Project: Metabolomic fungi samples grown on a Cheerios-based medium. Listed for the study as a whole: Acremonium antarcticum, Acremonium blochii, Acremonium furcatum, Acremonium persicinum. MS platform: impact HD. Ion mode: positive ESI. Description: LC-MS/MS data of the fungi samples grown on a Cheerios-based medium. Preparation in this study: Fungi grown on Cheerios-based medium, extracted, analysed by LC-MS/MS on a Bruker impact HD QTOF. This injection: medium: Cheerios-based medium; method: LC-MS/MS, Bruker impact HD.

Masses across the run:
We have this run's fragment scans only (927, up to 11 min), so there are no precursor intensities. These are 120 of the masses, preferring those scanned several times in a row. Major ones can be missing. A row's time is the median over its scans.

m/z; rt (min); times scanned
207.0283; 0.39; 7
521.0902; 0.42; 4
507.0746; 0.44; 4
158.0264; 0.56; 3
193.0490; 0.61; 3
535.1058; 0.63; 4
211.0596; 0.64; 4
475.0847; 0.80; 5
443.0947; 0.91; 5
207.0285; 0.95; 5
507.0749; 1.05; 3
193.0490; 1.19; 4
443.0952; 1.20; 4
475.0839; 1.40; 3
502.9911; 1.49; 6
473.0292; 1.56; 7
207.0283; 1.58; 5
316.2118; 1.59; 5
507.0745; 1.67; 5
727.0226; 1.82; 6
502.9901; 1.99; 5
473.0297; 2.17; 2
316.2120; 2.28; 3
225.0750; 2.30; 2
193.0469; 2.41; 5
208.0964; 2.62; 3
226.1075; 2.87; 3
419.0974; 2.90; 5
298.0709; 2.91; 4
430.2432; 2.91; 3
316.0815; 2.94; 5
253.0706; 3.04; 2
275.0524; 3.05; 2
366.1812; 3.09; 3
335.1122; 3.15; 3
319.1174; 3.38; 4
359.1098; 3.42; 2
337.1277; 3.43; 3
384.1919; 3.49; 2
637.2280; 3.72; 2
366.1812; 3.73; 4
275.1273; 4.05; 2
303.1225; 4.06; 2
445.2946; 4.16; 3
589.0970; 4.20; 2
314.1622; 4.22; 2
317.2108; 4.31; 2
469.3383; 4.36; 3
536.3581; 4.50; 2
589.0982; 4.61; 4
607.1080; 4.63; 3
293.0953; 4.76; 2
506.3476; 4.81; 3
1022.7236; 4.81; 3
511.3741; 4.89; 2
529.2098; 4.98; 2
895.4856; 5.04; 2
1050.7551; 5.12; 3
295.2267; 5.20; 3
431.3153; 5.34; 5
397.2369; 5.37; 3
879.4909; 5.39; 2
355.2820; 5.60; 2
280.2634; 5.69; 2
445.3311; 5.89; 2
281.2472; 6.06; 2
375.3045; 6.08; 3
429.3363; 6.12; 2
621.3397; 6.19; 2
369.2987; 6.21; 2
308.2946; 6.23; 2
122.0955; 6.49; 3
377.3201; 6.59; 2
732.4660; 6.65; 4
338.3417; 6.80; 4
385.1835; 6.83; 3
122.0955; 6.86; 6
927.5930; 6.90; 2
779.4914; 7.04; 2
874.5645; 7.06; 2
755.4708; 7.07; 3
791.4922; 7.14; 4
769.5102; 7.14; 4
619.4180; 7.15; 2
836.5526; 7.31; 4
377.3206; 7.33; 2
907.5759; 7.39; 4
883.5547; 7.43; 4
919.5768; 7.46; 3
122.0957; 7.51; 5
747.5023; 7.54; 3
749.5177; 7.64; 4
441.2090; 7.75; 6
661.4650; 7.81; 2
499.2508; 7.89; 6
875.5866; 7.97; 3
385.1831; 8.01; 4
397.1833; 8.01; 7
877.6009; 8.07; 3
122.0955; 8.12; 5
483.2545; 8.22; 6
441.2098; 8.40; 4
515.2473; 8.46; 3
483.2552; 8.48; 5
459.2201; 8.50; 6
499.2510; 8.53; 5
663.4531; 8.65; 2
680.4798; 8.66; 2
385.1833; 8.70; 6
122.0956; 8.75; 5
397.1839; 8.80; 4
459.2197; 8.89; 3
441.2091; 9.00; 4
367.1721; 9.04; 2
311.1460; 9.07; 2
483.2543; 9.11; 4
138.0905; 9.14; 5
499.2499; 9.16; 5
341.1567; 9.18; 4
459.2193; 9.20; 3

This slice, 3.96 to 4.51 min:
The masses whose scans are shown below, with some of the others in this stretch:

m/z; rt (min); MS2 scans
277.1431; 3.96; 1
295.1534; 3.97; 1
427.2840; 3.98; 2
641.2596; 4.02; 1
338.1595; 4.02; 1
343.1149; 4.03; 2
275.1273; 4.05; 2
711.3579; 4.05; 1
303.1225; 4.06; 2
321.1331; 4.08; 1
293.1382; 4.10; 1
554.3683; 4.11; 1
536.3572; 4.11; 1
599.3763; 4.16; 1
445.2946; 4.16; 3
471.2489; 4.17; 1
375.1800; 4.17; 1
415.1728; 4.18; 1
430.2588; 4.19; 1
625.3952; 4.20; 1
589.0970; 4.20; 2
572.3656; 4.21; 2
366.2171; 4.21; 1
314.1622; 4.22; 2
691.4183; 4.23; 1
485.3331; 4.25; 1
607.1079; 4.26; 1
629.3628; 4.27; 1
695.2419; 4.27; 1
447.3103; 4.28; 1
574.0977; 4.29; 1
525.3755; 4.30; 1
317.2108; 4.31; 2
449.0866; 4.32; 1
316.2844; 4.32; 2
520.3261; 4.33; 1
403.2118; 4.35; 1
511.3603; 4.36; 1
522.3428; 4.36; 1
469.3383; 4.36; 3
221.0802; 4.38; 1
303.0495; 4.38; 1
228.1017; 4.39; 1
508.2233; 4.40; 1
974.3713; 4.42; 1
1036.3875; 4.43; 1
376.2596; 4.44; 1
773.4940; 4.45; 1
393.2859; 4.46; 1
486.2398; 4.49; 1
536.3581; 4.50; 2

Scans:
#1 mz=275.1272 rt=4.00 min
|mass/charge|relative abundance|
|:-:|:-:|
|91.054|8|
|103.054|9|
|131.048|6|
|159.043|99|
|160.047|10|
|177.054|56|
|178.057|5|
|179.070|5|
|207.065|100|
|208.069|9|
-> Composition C16H19O4+; not identified further. Confidence 1.00. Class: Isocoumarans.
Peaks:
  91.054 C7H7+
  103.054 C8H7+
  131.048 C9H7O+
  159.043 C10H7O2+
  177.054 C10H9O3+ (C6H10O lost)
  179.070 C10H11O3+ (C6H8O lost)
  207.065 C11H11O4+ (C5H8 lost)

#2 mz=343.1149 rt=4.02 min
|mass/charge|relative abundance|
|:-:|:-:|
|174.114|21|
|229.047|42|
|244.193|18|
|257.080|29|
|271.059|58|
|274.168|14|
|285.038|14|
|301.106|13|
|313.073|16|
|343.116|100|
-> No formula scored well. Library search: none.

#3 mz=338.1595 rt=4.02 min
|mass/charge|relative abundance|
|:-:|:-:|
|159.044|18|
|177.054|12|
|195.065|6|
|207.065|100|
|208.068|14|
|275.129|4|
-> C17H20O6, seen as [M+NH4]+. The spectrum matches mycophenolic acid, COc1c(C)c2c(c(O)c1CC=C(C)CCC(=O)O)C(=O)OC2 (MSI level 2).
Peaks:
  159.044 C10H7O2+
  177.054 C10H9O3+
  195.065 C10H11O4+
  207.065 C11H11O4+

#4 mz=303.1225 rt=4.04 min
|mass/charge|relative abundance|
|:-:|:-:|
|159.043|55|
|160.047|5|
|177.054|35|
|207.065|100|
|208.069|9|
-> Composition C17H19O5+; not identified further. Confidence 1.00. Class: Isocoumarans.
Peaks:
  159.043 C10H7O2+
  177.054 C10H9O3+
  207.065 C11H11O4+ (C6H8O lost)

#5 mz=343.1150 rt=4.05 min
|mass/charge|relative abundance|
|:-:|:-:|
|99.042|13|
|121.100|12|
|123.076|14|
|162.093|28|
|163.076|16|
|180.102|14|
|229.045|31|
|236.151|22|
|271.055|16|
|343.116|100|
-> Appears at about the same time as scan 3, and together they fit one molecule, C17H20O6, as [M+NH4]+ there and [M+Na]+ here. Going by this scan only: No formula scored well. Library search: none.

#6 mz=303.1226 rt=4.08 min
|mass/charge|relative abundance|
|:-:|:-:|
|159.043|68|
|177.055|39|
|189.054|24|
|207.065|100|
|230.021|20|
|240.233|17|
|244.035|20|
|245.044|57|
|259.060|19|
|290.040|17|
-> Composition C17H19O5+; not identified further. Confidence 1.00.
Peaks:
  159.043 C10H7O2+
  177.055 C10H9O3+
  189.054 C11H9O3+
  207.065 C11H11O4+ (C6H8O lost)
  245.044 C13H9O5+ (C4H10 lost)
  259.060 C14H11O5+ (C3H8 lost)

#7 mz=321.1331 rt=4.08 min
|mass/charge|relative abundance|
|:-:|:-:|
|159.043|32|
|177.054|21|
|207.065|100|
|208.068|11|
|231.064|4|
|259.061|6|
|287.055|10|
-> Comes out with scan 3, and together they fit one molecule, C17H20O6, as [M+NH4]+ there and [M+H]+ here. [M+H]+, C17H20O6, COc1c(C)c2c(c(O)c1CC=C(C)CCC(=O)O)C(=O)OC2, mycophenolic acid [level 2]. Belongs to Organoheterocyclic compounds / Isocoumarans.
Peaks:
  159.043 C10H7O2+
  177.054 C10H9O3+
  207.065 C11H11O4+

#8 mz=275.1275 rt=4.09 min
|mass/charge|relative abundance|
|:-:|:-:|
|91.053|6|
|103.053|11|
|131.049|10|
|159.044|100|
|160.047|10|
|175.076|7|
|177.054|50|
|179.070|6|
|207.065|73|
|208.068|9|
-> Composition C16H19O4+; not identified further. Confidence 1.00. Class: Isocoumarans.
Peaks:
  91.053 C7H7+
  103.053 C8H7+
  131.049 C9H7O+
  159.044 C10H7O2+
  177.054 C10H9O3+ (C6H10O lost)
  179.070 C10H11O3+ (C6H8O lost)
  207.065 C11H11O4+ (C5H8 lost)

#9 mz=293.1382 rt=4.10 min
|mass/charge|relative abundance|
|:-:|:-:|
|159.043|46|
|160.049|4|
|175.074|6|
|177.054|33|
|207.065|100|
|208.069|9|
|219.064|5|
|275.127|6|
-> Likely formula C16H20O5 ([M+H]+, ion C16H21O5+). Confidence 0.95. Class: Isocoumarans.
Structure candidates for C16H20O5 [M+H]+, most likely first:
  13% COCC(C)=CCc1c(O)c2c(c(C)c1OC)COC2=O
  8% COc1c(C)c2c(c(O)c1CCC(C)C(C)=O)C(=O)OC2
  6% COc1c(C)c2c(c(O)c1CC=C(C)CCO)C(=O)OC2 (in silico)
  73% none of these
Peaks:
  159.043 C10H7O2+
  175.074 C11H11O2+
  177.054 C10H9O3+
  207.065 C11H11O4+ (C5H10O lost)
  219.064 C12H11O4+ (C4H10O lost)
  275.127 C16H19O4+ (H2O lost)

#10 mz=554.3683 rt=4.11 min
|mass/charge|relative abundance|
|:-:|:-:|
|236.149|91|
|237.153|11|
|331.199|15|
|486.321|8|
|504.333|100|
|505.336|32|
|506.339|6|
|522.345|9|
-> Ion formula probably C30H52NO8+. This ion alone may not settle the call.

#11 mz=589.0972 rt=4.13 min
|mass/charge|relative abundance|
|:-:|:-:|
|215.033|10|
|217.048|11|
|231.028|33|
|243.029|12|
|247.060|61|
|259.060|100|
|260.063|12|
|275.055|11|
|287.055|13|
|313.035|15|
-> Composition C30H21O13+; not identified further. Confidence 1.00. Class: Naphthopyrans.
Peaks:
  215.033 C12H7O4+
  217.048 C12H9O4+
  231.028 C12H7O5+
  243.029 C13H7O5+
  247.060 C13H11O5+
  259.060 C14H11O5+
  275.055 C14H11O6+
  287.055 C15H11O6+
  313.035 C16H9O7+

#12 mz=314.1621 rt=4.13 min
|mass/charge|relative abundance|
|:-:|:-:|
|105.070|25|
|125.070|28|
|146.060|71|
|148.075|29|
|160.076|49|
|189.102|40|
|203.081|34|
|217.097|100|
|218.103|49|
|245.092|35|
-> By mass alone: 125.070 C6H9N2O+. No formula scored well. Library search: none.

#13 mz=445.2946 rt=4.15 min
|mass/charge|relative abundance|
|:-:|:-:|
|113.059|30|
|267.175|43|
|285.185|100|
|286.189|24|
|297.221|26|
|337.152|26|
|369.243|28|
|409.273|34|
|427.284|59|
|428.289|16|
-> Likely formula C27H40O5 ([M+H]+, ion C27H41O5+). Confidence 0.77. Class: Steroids and steroid derivatives.
Peaks:
  113.059 C6H9O2+
  285.185 C19H25O2+
  297.221 C21H29O+
  409.273 C27H37O3+ (2 H2O lost)
  427.284 C27H39O4+ (H2O lost)

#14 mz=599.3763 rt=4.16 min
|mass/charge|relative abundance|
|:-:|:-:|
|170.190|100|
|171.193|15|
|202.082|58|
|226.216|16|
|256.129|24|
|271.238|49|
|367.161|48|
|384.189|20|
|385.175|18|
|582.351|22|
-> By mass alone: 170.190 C11H24N+. Candidate ion formulas, none certain: C31H52N4NaO6+, score 0.11. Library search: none.

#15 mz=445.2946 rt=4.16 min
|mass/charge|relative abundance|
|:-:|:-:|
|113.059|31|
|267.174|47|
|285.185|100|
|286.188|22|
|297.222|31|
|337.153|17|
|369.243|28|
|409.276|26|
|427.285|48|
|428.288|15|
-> Ion formula probably C27H41O5+. A better scan would help confirm this. Confidence 0.87.
Peaks:
  113.059 C6H9O2+
  267.174 C19H23O+
  285.185 C19H25O2+
  369.243 C24H33O3+ (C3H8O2 lost)

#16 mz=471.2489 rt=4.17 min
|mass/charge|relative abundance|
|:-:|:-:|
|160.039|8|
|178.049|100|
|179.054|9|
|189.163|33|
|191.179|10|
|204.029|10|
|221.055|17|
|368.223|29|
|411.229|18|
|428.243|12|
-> Likely formula C26H34N2O6 ([M+H]+, ion C26H35N2O6+). Confidence 0.99.
Structure candidates for C26H34N2O6 [M+H]+, most likely first:
  7% CC(=O)OC1CCC2(C)C(CCC(C)C23Cc2c(O)cc4c(c2O3)CN(C(N)=O)C4=O)C1(C)C (in silico)
  4% CC(=O)OC1CCC23Oc4c(c(O)cc5c4CN(C(N)=O)C5=O)CC2(C)C(C)CCC3C1(C)C (in silico)
  89% none of these
Peaks:
  160.039 C9H6NO2+
  178.049 C9H8NO3+
  189.163 C14H21+
  191.179 C14H23+
  204.029 C10H6NO4+
  221.055 C10H9N2O4+
  428.243 C25H34NO5+ (HNCO lost)

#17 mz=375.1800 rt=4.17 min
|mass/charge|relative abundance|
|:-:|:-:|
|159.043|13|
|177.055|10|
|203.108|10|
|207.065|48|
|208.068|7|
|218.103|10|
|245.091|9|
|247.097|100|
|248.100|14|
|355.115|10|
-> Likely formula C21H26O6 ([M+H]+, ion C21H27O6+). Confidence 0.83.
Structure candidates for C21H26O6 [M+H]+, most likely first:
  24% COc1c(C)c2c(c(O)c1CC=C(C)C1CCCCC1C(=O)O)C(=O)OC2
  9% COc1c(C)c2c(c(O)c1CC=C1CCCCC1C(C)C(=O)O)C(=O)OC2
  8% COc1c(C)c2c(c(O)c1CC=CC1CCCCCC1C(=O)O)C(=O)OC2
  5% CCOC(=O)CC1CCCC1=CCc1c(O)c2c(c(C)c1OC)COC2=O
  3% COC(=O)CC1CCCCC1=CCc1c(O)c2c(c(C)c1OC)COC2=O
  51% none of these
Peaks:
  159.043 C10H7O2+
  177.055 C10H9O3+
  207.065 C11H11O4+
  247.097 C14H15O4+

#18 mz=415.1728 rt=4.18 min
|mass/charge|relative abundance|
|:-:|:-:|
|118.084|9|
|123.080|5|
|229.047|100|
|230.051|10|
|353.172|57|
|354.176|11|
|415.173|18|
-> Ion formula probably C21H28NaO7+. Confidence 0.85.
Peaks:
  123.080 C8H11O+
  229.047 C11H10NaO4+
  353.172 C20H26NaO4+ (CH2O3 lost)
  415.173 precursor

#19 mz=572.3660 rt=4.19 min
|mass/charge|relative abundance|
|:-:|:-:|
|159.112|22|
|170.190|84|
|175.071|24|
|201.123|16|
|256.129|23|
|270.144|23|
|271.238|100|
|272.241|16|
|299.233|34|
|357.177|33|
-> Likely formula C27H49N5O8 ([M+H]+, ion C27H50N5O8+). Confidence 0.97.
Peaks:
  159.112 C7H15N2O2+
  170.190 C11H24N+
  175.071 C6H11N2O4+
  201.123 C9H17N2O3+
  256.129 C11H18N3O4+
  270.144 C12H20N3O4+
  271.238 C15H31N2O2+
  299.233 C16H31N2O3+

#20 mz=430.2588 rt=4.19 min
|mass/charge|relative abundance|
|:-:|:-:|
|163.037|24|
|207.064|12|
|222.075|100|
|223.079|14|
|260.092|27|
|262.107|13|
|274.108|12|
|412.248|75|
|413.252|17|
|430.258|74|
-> Formula C25H35NO5, ion [M+H]+. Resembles Stachybotramide (CC1CCC2C(C)(C)C(O)CCC2(C)C12Cc1c(O)cc3c(c1O2)CN(CCO)C3=O) but not peak for peak; possibly an isomer. Class: Isoindoles and derivatives.
Peaks:
  222.075 C11H12NO4+
  260.092 C14H14NO4+
  262.107 C14H16NO4+
  412.248 C25H34NO4+ (H2O lost)
  430.258 precursor

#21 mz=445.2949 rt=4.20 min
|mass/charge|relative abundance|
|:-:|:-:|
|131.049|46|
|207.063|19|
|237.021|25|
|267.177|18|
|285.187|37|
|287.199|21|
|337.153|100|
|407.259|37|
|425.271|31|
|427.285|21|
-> Ion formula probably C27H41O5+.

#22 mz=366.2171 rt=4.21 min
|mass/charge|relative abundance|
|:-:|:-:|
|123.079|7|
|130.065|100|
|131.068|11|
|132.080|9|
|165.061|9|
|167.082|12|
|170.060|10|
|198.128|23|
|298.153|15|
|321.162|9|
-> Likely formula C22H27N3O2 ([M+H]+, ion C22H28N3O2+). Confidence 0.84. Class: Indoles and derivatives.
Peaks:
  130.065 C9H8N+
  132.080 C9H10N+
  170.060 C11H8NO+
  298.153 C17H20N3O2+ (C5H8 lost)

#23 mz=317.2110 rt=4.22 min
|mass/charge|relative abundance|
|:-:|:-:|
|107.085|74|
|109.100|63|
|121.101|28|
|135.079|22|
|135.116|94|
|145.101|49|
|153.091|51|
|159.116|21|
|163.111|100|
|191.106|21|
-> Likely formula C20H28O3 ([M+H]+, ion C20H29O3+). Confidence 0.84.
Peaks:
  107.085 C8H11+
  109.100 C8H13+
  121.101 C9H13+
  135.079 C9H11O+
  135.116 C10H15+
  145.101 C11H13+
  153.091 C9H13O2+
  159.116 C12H15+
  163.111 C11H15O+
  191.106 C12H15O2+

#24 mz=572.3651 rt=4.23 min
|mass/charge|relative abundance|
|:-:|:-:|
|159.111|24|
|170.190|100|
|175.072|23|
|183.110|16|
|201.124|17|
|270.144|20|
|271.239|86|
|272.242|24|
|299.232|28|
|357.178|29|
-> Likely formula C27H49N5O8 ([M+H]+, ion C27H50N5O8+). Confidence 0.95.
Peaks:
  170.190 C11H24N+
  175.072 C6H11N2O4+
  183.110 C7H13N5O+•
  270.144 C12H20N3O4+
  299.232 C16H31N2O3+
  357.178 C17H27NO7+•

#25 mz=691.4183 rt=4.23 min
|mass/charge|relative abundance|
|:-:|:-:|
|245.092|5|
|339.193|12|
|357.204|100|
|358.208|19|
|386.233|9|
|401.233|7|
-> Composition C40H60NaO8+; not identified further. Confidence 0.97.
Peaks:
  245.092 C16H14NaO+
  357.204 C22H29O4+

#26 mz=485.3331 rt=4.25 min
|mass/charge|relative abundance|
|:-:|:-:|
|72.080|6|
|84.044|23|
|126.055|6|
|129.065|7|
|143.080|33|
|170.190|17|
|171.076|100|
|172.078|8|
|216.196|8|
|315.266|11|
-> By mass alone: 171.076 C7H11N2O3+, 170.190 C11H24N+, 143.080 C6H11N2O2+, 129.065 C5H9N2O2+, 126.055 C6H8NO2+, 84.044 C4H6NO+, 72.080 C4H10N+. Commonly read as 84.044 (glutamate or glutamine fragment), though other structures fit. Candidate ion formulas, none certain: C24H45N4O6+, score 0.13. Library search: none.

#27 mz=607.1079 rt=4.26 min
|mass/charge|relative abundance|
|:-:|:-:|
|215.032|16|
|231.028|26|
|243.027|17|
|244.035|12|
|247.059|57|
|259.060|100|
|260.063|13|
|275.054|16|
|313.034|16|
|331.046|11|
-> Likely Xanthoepocin 130120, COC12OC1(C13OC1(OC)C(=O)c1cc4cc(C)oc(=O)c4c(O)c1C3O)C(O)c1c(cc3cc(C)oc(=O)c3c1O)C2=O or a close isomer (C30H22O14, [M+H]+). Confidence 0.82. Class: Naphthopyrans.
Structure candidates for C30H22O14 [M+H]+, most likely first:
  33% Xanthoepocin 130120, COC12OC1(C13OC1(OC)C(=O)c1cc4cc(C)oc(=O)c4c(O)c1C3O)C(O)c1c(cc3cc(C)oc(=O)c3c1O)C2=O
  22% Diaporine, COC12OC1(C13OC1(OC)C(=O)c1cc4oc(C)cc(=O)c4c(O)c1C3O)C(O)c1c(cc3oc(C)cc(=O)c3c1O)C2=O
  45% none of these
Peaks:
  215.032 C12H7O4+
  231.028 C12H7O5+
  243.027 C13H7O5+
  244.035 C13H8O5+•
  247.059 C13H11O5+
  259.060 C14H11O5+
  275.054 C14H11O6+
  313.034 C16H9O7+

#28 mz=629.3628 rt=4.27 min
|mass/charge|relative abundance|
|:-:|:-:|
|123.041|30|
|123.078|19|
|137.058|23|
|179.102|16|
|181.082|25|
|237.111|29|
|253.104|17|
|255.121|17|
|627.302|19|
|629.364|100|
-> Likely formula C30H50N6O7 ([M+Na]+, ion C30H50N6NaO7+). This ion alone may not settle the call. Confidence 0.75.
Peaks:
  123.078 C6H12NaO+
  629.364 precursor

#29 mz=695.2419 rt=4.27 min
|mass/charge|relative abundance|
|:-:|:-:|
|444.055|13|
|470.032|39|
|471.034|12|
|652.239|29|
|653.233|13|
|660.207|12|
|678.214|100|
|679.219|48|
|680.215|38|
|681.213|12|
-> Neutral losses: NH3 to 678.214. No formula scored well. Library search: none.

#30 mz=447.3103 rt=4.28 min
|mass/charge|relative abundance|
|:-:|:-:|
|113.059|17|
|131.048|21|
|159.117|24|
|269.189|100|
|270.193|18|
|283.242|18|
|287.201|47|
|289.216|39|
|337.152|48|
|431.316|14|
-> Composition C27H43O5+; not identified further. Confidence 0.98.
Peaks:
  113.059 C6H9O2+
  131.048 C9H7O+
  159.117 C12H15+
  269.189 C19H25O+
  283.242 C21H31+
  287.201 C19H27O2+
  289.216 C19H29O2+

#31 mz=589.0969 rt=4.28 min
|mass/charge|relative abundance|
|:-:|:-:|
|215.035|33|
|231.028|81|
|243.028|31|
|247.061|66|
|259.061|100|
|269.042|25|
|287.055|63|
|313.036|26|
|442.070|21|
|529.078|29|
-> Appears at about the same time as scan 27, and the two masses fit one molecule, C30H22O14, as [M+H]+ there and [M+H-H2O]+ here. So this ion is probably C30H21O13+.

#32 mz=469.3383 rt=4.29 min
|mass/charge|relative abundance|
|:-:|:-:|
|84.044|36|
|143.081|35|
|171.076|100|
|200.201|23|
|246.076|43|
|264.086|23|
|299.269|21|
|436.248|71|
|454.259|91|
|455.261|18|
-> Ion formula probably C24H45N4O5+. A better scan would help confirm this. Confidence 0.69.
Peaks:
  84.044 C4H6NO+
  143.081 C6H11N2O2+
  171.076 C7H11N2O3+
  200.201 C12H26NO+
  246.076 C13H12NO4+
  299.269 C17H35N2O2+

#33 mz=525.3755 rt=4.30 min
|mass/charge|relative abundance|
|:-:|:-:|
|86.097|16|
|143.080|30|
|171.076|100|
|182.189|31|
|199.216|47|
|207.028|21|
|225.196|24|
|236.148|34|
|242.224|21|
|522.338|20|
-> By mass alone: 143.080 C6H11N2O2+, 86.097 C5H12N+. Commonly read as 86.097 (leucine or isoleucine immonium), though other structures fit. No formula scored well. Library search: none.

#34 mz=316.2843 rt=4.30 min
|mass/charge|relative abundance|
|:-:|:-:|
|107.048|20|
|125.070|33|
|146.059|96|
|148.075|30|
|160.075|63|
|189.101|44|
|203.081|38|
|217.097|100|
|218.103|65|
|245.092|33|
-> Ion formula probably C18H38NO3+. A better scan would help confirm this. Some main peaks are unassigned, so the spectrum may be mixed.

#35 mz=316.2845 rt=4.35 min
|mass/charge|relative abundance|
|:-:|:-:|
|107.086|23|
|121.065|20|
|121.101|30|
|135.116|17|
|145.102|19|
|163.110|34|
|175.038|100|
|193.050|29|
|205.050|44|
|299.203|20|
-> Ion formula probably C18H38NO3+. Some main peaks are unassigned, so the spectrum may be mixed.

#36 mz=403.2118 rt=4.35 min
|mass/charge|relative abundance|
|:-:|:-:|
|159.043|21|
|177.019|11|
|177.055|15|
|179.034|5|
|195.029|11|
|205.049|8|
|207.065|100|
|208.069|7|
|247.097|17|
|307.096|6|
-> Likely formula C23H30O6 ([M+H]+, ion C23H31O6+). Confidence 0.90.
Structure candidates for C23H30O6 [M+H]+, most likely first:
  7% CCC=C(C)CC(CC(C)=CCc1c(O)c2c(c(C)c1OC)COC2=O)C(=O)O
  5% COc1c(C)c2c(c(O)c1CC=C(C)CCC(=O)OC1CCCCC1)C(=O)OC2
  4% CCOC(=O)C1CCCCC1C(C)=CCc1c(O)c2c(c(C)c1OC)COC2=O
  3% COc1c(C)c2c(c(O)c1CC=C(C)CCCCC(C)=CCC(=O)O)C(=O)OC2 (in silico)
  81% none of these
Peaks:
  159.043 C10H7O2+
  177.055 C10H9O3+
  195.029 C9H7O5+
  205.049 C11H9O4+
  207.065 C11H11O4+
  247.097 C14H15O4+

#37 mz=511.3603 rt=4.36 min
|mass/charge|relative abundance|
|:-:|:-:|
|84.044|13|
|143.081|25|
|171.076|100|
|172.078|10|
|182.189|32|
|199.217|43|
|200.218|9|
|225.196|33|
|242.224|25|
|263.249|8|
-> By mass alone: 171.076 C7H11N2O3+, 143.081 C6H11N2O2+, 84.044 C4H6NO+. No formula scored well. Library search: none.

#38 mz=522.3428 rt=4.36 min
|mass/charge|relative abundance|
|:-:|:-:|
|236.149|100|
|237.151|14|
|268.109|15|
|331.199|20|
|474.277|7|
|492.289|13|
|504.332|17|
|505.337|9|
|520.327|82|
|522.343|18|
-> Neutral losses: H2O to 504.332. Candidate ion formulas, none certain: C29H48NO7+, score 0.86. If right, neutral C29H47NO7, [M+H]+. If C29H48NO7+: assigned product ions: 504.332 C29H46NO6+, 236.149 C10H22NO5+. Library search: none.

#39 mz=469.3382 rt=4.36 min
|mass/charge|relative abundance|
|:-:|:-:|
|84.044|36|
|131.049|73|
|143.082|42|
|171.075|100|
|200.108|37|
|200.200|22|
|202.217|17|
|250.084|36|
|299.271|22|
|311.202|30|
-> Ion formula probably C24H45N4O5+. A better scan would help confirm this. Confidence 0.72.
Peaks:
  84.044 C4H6NO+
  131.049 C9H7O+
  143.082 C6H11N2O2+
  171.075 C7H11N2O3+
  200.200 C12H26NO+
  299.271 C22H35+

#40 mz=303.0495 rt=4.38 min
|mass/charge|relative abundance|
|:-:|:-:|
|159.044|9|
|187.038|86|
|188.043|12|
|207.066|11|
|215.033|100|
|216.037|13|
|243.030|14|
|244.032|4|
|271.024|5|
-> Composition C15H11O7+; not identified further. Confidence 0.99.
Peaks:
  159.044 C10H7O2+
  187.038 C11H7O3+
  215.033 C12H7O4+ (C3H4O3 lost)

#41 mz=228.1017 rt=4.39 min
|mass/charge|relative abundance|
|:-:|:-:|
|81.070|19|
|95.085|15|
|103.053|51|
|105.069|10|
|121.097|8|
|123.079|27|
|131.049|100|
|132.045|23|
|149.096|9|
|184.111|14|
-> Ion formula probably C14H14NO2+. Confidence 0.86.
Peaks:
  81.070 C6H9+
  103.053 C8H7+
  105.069 C8H9+
  123.079 C8H11O+
  131.049 C9H7O+ (C5H7NO lost)
  184.111 C13H14N+ (CO2 lost)

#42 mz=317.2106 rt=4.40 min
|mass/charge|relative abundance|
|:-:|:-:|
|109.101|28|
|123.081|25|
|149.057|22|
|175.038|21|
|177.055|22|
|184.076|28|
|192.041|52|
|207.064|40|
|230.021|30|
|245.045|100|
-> Likely formula C20H28O3 ([M+H]+, ion C20H29O3+). Some main peaks are unassigned, so the spectrum may be mixed.

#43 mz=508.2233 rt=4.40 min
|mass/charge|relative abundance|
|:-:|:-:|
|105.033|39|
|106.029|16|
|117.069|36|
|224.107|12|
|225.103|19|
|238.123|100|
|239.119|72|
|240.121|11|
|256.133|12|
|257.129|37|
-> Composition C31H30N3O4+; not identified further. Confidence 0.99. Class: Carboxylic acids and derivatives.
Peaks:
  105.033 C7H5O+
  106.029 C6H4NO+
  117.069 C9H9+
  224.107 C15H14NO+
  238.123 C16H16NO+
  256.133 C16H18NO2+

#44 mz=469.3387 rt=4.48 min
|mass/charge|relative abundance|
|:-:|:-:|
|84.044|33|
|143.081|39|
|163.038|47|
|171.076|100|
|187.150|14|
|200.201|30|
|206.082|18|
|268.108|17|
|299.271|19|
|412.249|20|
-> Ion formula probably C24H45N4O5+. A better scan would help confirm this. Confidence 0.72.
Peaks:
  84.044 C4H6NO+
  143.081 C6H11N2O2+
  163.038 C9H7O3+
  171.076 C7H11N2O3+
  200.201 C12H26NO+
  299.271 C22H35+

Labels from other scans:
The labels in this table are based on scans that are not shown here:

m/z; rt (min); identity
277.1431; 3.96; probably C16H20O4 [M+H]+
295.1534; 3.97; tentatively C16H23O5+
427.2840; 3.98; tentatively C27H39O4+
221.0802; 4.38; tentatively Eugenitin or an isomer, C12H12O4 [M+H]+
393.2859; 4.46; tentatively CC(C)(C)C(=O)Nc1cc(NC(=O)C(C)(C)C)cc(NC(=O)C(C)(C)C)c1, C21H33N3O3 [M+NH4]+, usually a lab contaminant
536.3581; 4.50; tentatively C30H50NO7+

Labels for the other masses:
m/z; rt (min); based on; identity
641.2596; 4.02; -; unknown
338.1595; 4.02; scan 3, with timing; probably [M+NH4]+ of the molecule that gives 321.1331 (putatively mycophenolic acid)
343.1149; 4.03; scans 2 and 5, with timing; probably [M+Na]+ of the molecule that gives 321.1331 (putatively mycophenolic acid)
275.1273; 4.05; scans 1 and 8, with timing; probably [M+H-H2O]+ of the molecule that gives 293.1382 (C16H20O5)
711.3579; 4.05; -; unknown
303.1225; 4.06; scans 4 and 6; C17H19O5+
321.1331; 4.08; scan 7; putatively mycophenolic acid, C17H20O6 [M+H]+
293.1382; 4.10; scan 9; probably C16H20O5 [M+H]+
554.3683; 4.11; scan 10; tentatively C30H52NO8+
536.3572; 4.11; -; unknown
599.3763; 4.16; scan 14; unknown
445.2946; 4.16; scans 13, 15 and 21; probably C27H40O5 [M+H]+
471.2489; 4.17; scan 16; probably C26H34N2O6 [M+H]+
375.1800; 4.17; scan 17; probably C21H26O6 [M+H]+
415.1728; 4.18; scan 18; tentatively C21H28NaO7+
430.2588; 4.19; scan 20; tentatively Stachybotramide or an isomer, C25H35NO5 [M+H]+
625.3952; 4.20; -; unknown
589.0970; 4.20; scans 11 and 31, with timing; probably [M+H-H2O]+ of the molecule that gives 607.1079 (likely Xanthoepocin 130120 or an isomer)
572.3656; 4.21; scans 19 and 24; probably C27H49N5O8 [M+H]+
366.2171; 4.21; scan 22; probably C22H27N3O2 [M+H]+
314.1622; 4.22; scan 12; unknown
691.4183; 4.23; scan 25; C40H60NaO8+
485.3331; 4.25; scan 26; unknown
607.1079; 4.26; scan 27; likely Xanthoepocin 130120 or an isomer, C30H22O14 [M+H]+
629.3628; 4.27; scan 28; probably C30H50N6O7 [M+Na]+
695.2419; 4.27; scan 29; unknown
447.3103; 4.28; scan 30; C27H43O5+
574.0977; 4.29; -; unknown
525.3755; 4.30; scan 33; unknown
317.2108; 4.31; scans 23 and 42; probably C20H28O3 [M+H]+
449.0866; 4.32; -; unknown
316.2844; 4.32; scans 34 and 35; tentatively C18H38NO3+ (the spectrum may be mixed)
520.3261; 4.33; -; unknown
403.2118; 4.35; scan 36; probably C23H30O6 [M+H]+
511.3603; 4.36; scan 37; unknown
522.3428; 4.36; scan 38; unknown
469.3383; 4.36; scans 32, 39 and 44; tentatively C24H45N4O5+
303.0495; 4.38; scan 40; C15H11O7+
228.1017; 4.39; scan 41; tentatively C14H14NO2+
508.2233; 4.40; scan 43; C31H30N3O4+
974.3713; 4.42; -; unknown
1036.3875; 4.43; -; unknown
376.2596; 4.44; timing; probably [M+H]+ of the molecule that gives 393.2859 (C21H33N3O3), usually a lab contaminant
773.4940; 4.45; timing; probably [2M+Na]+ of the molecule that gives 393.2859 (C21H33N3O3), usually a lab contaminant
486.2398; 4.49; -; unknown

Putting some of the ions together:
- At 4.08 min, 3 masses probably come from one molecule, putatively mycophenolic acid (C17H20O6): 321.1331 [M+H]+, 343.1149 [M+Na]+ and 338.1595 [M+NH4]+.
- At 4.10 min, 2 masses probably come from one molecule, C16H20O5: 293.1382 [M+H]+ and 275.1273 [M+H-H2O]+.
- At 4.26 min, 2 masses probably come from one molecule, likely Xanthoepocin 130120 or an isomer (C30H22O14): 607.1079 [M+H]+ and 589.0970 [M+H-H2O]+.
- At 4.46 min, 3 masses probably come from one molecule, tentatively CC(C)(C)C(=O)Nc1cc(NC(=O)C(C)(C)C)cc(NC(=O)C(C)(C)C)c1 (C21H33N3O3), usually a lab contaminant: 393.2859 [M+NH4]+, 376.2596 [M+H]+ and 773.4940 [2M+Na]+.